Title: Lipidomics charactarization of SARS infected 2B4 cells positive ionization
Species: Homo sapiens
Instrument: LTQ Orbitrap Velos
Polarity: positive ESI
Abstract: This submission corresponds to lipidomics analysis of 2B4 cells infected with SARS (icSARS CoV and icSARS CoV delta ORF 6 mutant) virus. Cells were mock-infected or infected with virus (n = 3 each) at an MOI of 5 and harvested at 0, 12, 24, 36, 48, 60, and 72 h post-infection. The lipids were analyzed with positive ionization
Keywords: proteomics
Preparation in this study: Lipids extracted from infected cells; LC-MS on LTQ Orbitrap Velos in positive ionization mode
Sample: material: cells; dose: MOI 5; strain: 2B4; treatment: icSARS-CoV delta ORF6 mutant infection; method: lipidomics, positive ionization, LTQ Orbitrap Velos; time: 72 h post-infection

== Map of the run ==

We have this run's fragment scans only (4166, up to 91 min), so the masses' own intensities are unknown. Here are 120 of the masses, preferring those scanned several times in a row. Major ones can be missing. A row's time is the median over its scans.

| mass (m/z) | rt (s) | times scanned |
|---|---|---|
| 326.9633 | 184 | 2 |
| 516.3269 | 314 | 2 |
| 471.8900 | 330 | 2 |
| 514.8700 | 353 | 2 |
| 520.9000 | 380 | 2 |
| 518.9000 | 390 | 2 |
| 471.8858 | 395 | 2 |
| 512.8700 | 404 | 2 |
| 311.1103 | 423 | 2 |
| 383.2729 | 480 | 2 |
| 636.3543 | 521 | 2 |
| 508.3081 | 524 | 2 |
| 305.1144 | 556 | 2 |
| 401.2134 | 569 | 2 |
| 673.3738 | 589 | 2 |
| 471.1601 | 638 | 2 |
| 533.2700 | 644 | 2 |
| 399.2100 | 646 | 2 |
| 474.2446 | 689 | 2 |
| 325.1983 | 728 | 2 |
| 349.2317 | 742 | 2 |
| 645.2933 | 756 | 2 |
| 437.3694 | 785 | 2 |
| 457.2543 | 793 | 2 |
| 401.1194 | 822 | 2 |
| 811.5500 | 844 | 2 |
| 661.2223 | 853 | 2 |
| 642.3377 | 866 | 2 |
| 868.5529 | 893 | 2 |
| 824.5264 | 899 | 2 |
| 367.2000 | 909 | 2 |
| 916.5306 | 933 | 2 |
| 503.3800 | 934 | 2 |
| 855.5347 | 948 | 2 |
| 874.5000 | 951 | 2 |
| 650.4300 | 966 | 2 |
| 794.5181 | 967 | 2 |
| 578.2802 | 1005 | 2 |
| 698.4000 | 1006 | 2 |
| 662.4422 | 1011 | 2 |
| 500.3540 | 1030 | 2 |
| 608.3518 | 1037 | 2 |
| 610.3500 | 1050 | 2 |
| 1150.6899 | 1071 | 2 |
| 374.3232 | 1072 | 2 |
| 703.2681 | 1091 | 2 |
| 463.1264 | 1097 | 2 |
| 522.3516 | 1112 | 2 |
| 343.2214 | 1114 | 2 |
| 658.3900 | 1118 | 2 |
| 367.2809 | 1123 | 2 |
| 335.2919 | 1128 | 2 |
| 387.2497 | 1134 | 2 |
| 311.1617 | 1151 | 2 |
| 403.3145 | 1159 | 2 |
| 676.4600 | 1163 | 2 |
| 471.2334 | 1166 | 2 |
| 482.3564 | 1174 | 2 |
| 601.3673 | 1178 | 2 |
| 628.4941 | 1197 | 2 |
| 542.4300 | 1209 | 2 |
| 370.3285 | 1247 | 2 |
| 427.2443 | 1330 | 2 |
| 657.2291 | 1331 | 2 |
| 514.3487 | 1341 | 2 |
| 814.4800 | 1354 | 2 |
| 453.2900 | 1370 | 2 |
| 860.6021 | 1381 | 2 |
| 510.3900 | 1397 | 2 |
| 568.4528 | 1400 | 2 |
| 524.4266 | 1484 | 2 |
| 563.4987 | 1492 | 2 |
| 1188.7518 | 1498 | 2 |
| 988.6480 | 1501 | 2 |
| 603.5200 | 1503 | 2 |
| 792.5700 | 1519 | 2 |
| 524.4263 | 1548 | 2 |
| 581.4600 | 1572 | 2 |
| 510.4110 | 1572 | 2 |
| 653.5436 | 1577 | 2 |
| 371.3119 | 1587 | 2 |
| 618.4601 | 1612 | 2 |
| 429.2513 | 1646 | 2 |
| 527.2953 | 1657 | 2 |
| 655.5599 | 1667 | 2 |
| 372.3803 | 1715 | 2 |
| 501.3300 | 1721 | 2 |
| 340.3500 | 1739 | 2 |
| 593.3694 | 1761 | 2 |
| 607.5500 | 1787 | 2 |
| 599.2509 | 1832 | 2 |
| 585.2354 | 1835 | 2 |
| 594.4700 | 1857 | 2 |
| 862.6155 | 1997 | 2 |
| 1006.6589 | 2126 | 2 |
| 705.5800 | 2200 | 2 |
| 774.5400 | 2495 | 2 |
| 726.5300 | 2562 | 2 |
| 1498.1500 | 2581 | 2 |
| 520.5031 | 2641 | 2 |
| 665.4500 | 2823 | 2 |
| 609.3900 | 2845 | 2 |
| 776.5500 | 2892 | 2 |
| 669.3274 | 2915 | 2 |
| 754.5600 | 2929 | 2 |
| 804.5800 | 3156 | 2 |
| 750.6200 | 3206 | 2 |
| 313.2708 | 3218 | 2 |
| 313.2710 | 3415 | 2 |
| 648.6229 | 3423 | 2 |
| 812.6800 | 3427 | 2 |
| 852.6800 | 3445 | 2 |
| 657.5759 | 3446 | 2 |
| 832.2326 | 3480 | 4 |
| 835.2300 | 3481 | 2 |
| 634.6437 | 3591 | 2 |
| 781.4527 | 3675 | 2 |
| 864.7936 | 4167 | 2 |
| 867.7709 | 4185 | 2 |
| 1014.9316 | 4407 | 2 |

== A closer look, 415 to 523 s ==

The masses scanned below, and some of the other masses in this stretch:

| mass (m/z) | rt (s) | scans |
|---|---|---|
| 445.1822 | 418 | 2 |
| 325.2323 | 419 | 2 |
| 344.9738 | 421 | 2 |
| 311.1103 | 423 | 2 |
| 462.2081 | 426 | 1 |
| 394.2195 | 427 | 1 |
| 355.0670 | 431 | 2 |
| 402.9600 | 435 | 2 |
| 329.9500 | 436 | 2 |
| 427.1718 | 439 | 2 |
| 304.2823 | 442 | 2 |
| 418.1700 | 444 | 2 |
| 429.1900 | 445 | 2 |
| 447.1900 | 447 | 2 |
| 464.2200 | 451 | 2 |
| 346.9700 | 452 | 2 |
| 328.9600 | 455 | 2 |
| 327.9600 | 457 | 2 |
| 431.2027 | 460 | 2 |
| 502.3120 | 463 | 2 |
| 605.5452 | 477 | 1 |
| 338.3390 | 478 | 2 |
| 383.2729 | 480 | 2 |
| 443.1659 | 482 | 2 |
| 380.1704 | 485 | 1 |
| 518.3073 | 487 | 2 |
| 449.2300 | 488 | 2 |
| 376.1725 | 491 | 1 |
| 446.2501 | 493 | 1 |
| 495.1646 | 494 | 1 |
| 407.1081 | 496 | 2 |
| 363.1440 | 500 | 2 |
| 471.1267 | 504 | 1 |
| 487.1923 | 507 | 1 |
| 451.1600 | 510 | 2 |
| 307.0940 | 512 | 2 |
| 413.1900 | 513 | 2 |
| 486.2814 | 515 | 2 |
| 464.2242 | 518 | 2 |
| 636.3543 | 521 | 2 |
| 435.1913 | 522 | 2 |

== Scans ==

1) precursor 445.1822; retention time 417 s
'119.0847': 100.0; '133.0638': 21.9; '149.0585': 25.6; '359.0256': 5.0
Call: C24H29O8+; most likely C24H28O8 as [M+H]+. No structure assigned.
Peaks: 119.0847 = C9H11+; 133.0638 = C9H9O+; 149.0585 = C9H9O2+

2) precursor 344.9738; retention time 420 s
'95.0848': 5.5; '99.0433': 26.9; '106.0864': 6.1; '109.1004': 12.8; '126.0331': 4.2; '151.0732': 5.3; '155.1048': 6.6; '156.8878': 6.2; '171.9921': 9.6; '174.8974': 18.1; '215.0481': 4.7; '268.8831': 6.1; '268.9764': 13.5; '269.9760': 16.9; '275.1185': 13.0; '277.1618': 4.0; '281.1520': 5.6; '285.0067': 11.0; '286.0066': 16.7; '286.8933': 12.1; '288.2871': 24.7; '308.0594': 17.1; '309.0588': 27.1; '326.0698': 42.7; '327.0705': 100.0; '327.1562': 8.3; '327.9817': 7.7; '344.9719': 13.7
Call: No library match. No confident formula. By mass alone: 109.1004 C8H13+, 99.0433 C5H7O2+, 95.0848 C7H11+.

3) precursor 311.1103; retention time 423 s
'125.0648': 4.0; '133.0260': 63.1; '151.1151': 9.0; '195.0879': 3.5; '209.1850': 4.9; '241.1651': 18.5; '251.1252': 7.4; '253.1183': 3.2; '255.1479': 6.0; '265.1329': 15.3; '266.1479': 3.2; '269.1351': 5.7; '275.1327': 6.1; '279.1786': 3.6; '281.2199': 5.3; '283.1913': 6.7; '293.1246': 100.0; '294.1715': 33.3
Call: Best ion formula, uncertain: C16H15N4O3+. This scan alone may not settle the call. Much of the strong signal is not assigned to this ion.

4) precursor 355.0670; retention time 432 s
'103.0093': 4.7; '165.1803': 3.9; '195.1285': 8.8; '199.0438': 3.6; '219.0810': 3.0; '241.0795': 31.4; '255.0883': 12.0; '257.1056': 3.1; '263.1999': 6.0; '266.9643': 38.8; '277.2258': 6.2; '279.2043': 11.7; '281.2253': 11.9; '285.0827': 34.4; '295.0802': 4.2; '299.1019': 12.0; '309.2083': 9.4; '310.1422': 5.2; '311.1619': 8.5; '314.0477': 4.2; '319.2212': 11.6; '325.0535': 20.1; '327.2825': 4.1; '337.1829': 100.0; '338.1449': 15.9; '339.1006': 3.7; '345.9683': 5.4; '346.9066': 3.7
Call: Likely siloxane background ion. This scan alone may not settle the call.

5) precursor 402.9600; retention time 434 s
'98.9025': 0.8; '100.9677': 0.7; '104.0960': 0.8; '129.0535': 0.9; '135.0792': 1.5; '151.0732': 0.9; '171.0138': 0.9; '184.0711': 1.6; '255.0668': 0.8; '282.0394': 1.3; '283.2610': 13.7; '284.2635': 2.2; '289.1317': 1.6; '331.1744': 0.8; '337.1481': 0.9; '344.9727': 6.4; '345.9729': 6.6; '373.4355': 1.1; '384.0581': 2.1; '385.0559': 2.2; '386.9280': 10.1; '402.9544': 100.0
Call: Likely inorganic or metal-containing ion. This scan alone may not settle the call.

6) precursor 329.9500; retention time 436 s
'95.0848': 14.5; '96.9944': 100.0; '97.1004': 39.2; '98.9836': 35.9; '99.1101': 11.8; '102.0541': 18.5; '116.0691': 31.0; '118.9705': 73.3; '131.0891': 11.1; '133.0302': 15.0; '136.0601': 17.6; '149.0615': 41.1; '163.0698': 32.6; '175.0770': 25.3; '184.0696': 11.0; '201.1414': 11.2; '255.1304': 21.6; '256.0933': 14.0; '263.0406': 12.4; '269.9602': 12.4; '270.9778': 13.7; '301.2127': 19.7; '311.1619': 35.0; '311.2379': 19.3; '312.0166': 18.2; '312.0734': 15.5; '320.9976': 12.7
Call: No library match. No confident formula. By mass alone: 116.0691 C5H10NO2+, 102.0541 C4H8NO2+, 97.1004 C7H13+, 95.0848 C7H11+.

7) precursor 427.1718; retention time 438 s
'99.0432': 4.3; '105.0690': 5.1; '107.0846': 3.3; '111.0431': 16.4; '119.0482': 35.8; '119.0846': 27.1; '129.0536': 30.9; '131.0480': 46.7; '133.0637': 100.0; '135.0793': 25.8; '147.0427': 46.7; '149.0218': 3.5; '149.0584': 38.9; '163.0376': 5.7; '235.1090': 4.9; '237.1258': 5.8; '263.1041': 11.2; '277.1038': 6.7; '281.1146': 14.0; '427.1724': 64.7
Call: Best ion formula, uncertain: C24H27O7+. Another ion of the same compound would help confirm this.
Peaks: 99.0432 = C5H7O2+; 105.0690 = C8H9+; 111.0431 = C6H7O2+; 119.0482 = C8H7O+; 119.0846 = C9H11+; 129.0536 = C6H9O3+; 131.0480 = C9H7O+; 133.0637 = C9H9O+; 135.0793 = C9H11O+; 147.0427 = C9H7O2+; 149.0584 = C9H9O2+; 163.0376 = C9H7O3+; 235.1090 = C17H15O+ (loss of C7H12O6); 237.1258 = C17H17O+ (loss of C7H10O6); 263.1041 = C18H15O2+ (loss of C6H12O5); 277.1038 = C15H17O5+ (loss of C9H10O2); 281.1146 = C18H17O3+ (loss of C6H10O4); 427.1724 = C24H27O7+ precursor

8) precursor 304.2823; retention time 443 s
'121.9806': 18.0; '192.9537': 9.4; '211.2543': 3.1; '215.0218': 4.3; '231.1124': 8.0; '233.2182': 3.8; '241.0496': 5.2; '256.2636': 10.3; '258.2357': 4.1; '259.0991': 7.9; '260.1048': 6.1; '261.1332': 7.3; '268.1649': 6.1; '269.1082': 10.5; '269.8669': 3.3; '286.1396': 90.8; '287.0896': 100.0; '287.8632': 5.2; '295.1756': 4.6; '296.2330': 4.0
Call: The ion is C17H38NO3+. This scan alone may not settle the call. Much of the strong signal is not assigned to this ion.

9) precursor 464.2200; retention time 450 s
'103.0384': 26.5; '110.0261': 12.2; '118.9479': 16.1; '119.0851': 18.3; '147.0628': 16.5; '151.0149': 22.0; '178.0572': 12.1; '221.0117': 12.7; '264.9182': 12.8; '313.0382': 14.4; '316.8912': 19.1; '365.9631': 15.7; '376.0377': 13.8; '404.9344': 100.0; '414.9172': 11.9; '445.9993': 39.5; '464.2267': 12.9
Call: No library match. No confident formula. By mass alone: 119.0851 C9H11+, 103.0384 C4H7O3+.

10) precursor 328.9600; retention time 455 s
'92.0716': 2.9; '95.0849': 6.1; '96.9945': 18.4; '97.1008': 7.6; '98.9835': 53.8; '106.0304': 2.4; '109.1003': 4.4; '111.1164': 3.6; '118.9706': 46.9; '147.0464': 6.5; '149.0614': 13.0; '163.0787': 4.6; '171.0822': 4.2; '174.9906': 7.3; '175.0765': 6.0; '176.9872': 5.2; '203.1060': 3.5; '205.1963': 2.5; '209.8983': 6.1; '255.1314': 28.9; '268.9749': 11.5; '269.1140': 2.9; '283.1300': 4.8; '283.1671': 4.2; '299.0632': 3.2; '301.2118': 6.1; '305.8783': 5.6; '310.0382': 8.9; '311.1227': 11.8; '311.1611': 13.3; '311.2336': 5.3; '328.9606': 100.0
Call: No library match. No confident formula. By mass alone: 111.1164 C8H15+, 109.1003 C8H13+, 97.1008 C7H13+, 95.0849 C7H11+.

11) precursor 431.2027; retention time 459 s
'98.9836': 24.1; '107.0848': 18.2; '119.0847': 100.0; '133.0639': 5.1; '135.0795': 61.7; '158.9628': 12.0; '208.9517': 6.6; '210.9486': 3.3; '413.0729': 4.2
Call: The ion is C24H31O7+.
Peaks: 107.0848 = C8H11+; 119.0847 = C9H11+; 133.0639 = C9H9O+; 135.0795 = C9H11O+

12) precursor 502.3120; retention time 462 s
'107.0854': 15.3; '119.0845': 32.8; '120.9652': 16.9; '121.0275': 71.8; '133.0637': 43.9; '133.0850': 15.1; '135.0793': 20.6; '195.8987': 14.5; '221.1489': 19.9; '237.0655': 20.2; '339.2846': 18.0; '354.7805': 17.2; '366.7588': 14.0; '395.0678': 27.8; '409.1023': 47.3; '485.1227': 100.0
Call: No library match. No confident formula. By mass alone: 135.0793 C9H11O+, 133.0850 C6H13O3+, 119.0845 C9H11+. Commonly read as 133.0850 (polyethylene glycol unit), though other structures fit.

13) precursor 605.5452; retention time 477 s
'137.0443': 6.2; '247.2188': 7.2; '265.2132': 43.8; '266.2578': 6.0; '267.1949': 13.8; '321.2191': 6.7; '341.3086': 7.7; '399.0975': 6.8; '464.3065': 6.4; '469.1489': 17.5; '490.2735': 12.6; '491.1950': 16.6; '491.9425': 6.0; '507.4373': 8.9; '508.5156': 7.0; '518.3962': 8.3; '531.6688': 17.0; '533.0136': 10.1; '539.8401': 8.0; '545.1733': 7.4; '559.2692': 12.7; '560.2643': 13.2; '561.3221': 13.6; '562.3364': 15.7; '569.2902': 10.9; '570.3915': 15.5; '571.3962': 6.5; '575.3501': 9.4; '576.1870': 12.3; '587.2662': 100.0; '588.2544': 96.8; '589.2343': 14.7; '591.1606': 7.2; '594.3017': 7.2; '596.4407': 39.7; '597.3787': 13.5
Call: Best ion formula, uncertain: C39H73O4+. Much of the strong signal is not assigned to this ion.

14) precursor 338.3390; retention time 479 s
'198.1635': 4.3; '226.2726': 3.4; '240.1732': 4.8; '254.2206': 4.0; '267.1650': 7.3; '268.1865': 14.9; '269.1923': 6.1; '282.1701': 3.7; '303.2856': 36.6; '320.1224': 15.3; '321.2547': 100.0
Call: The ion is C22H44NO+. This scan alone may not settle the call. Much of the strong signal is not assigned to this ion.

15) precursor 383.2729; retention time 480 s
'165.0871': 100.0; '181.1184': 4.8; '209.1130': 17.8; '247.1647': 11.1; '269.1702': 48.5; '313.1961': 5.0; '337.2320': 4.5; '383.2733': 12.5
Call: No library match. Candidate ion formulas, none certain: C20H40NaO5+ 0.09.

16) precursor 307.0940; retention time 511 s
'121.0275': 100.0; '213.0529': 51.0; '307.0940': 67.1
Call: C19H15O4+; most likely C19H14O4 as [M+H]+. No structure assigned. Class: Benzene and substituted derivatives.
Structure candidates for C19H14O4 [M+H]+, most likely first: O=C(c1ccc(O)cc1)c1ccc(O)cc1-c1ccc(O)cc1 (16%); [4-(4-hydroxyphenoxy)phenyl]-(4-hydroxyphenyl)methanone, O=C(c1ccc(O)cc1)c1ccc(Oc2ccc(O)cc2)cc1 (4%); not listed (80%)
Peaks: 121.0275 = C7H5O2+ (loss of C12H10O2); 213.0529 = C13H9O3+ (loss of C6H6O); 307.0940 = C19H15O4+ precursor

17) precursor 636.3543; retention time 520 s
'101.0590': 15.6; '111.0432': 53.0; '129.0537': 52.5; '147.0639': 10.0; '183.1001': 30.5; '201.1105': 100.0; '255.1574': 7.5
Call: C30H54NO13+; most likely C30H50O13 as [M+NH4]+. No structure assigned.
Structure candidates for C30H50O13 [M+NH4]+, most likely first: O=C(O)CCCCC(=O)OCCCCOC(=O)CCCCC(=O)OCCCCOC(=O)CCCCC(=O)OCCCCO (in silico) (19%); not listed (81%)
Peaks: 101.0590 = C5H9O2+; 111.0432 = C6H7O2+; 129.0537 = C6H9O3+; 147.0639 = C6H11O4+; 183.1001 = C10H15O3+; 201.1105 = C10H17O4+; 255.1574 = C14H23O4+

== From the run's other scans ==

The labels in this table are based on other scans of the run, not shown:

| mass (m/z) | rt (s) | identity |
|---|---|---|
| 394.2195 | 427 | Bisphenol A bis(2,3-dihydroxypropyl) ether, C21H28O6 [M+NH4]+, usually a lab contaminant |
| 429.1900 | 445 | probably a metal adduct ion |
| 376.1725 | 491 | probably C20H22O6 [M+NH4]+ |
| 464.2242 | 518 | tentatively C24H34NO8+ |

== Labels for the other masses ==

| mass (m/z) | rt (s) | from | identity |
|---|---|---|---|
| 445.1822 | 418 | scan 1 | probably C24H28O8 [M+H]+ |
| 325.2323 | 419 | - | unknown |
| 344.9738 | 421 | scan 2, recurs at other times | unknown (perhaps background, or a peak's tail) |
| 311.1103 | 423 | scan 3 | tentatively C16H15N4O3+ (the spectrum may be mixed) |
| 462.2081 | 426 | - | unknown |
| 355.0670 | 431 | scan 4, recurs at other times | probably a siloxane background ion (perhaps background, or a peak's tail) |
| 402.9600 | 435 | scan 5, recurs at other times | probably an inorganic or metal-containing ion (perhaps background, or a peak's tail) |
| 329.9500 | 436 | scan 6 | unknown |
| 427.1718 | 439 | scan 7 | tentatively C24H27O7+ |
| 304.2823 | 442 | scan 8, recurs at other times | probably C17H38NO3+ (the spectrum may be mixed) (perhaps background, or a peak's tail) |
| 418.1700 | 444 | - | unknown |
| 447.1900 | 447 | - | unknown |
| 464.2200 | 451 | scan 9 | unknown |
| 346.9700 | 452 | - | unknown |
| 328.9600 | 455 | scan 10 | unknown |
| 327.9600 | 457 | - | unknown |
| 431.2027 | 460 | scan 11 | C24H31O7+ |
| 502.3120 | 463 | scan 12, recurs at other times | unknown (perhaps background, or a peak's tail) |
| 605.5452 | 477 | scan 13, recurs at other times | tentatively C39H73O4+ (the spectrum may be mixed) (perhaps background, or a peak's tail) |
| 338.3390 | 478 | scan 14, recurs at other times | probably C22H44NO+ (the spectrum may be mixed) (perhaps background, or a peak's tail) |
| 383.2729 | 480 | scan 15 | unknown |
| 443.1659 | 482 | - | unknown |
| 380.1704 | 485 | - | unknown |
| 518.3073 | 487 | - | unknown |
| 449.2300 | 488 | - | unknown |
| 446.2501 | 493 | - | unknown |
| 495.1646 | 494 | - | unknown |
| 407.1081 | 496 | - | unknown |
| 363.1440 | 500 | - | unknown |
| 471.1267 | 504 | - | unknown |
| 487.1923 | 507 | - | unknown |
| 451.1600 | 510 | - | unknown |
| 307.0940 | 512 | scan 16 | probably C19H14O4 [M+H]+ |
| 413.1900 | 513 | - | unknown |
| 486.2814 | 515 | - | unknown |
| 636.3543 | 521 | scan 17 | probably C30H50O13 [M+NH4]+ |
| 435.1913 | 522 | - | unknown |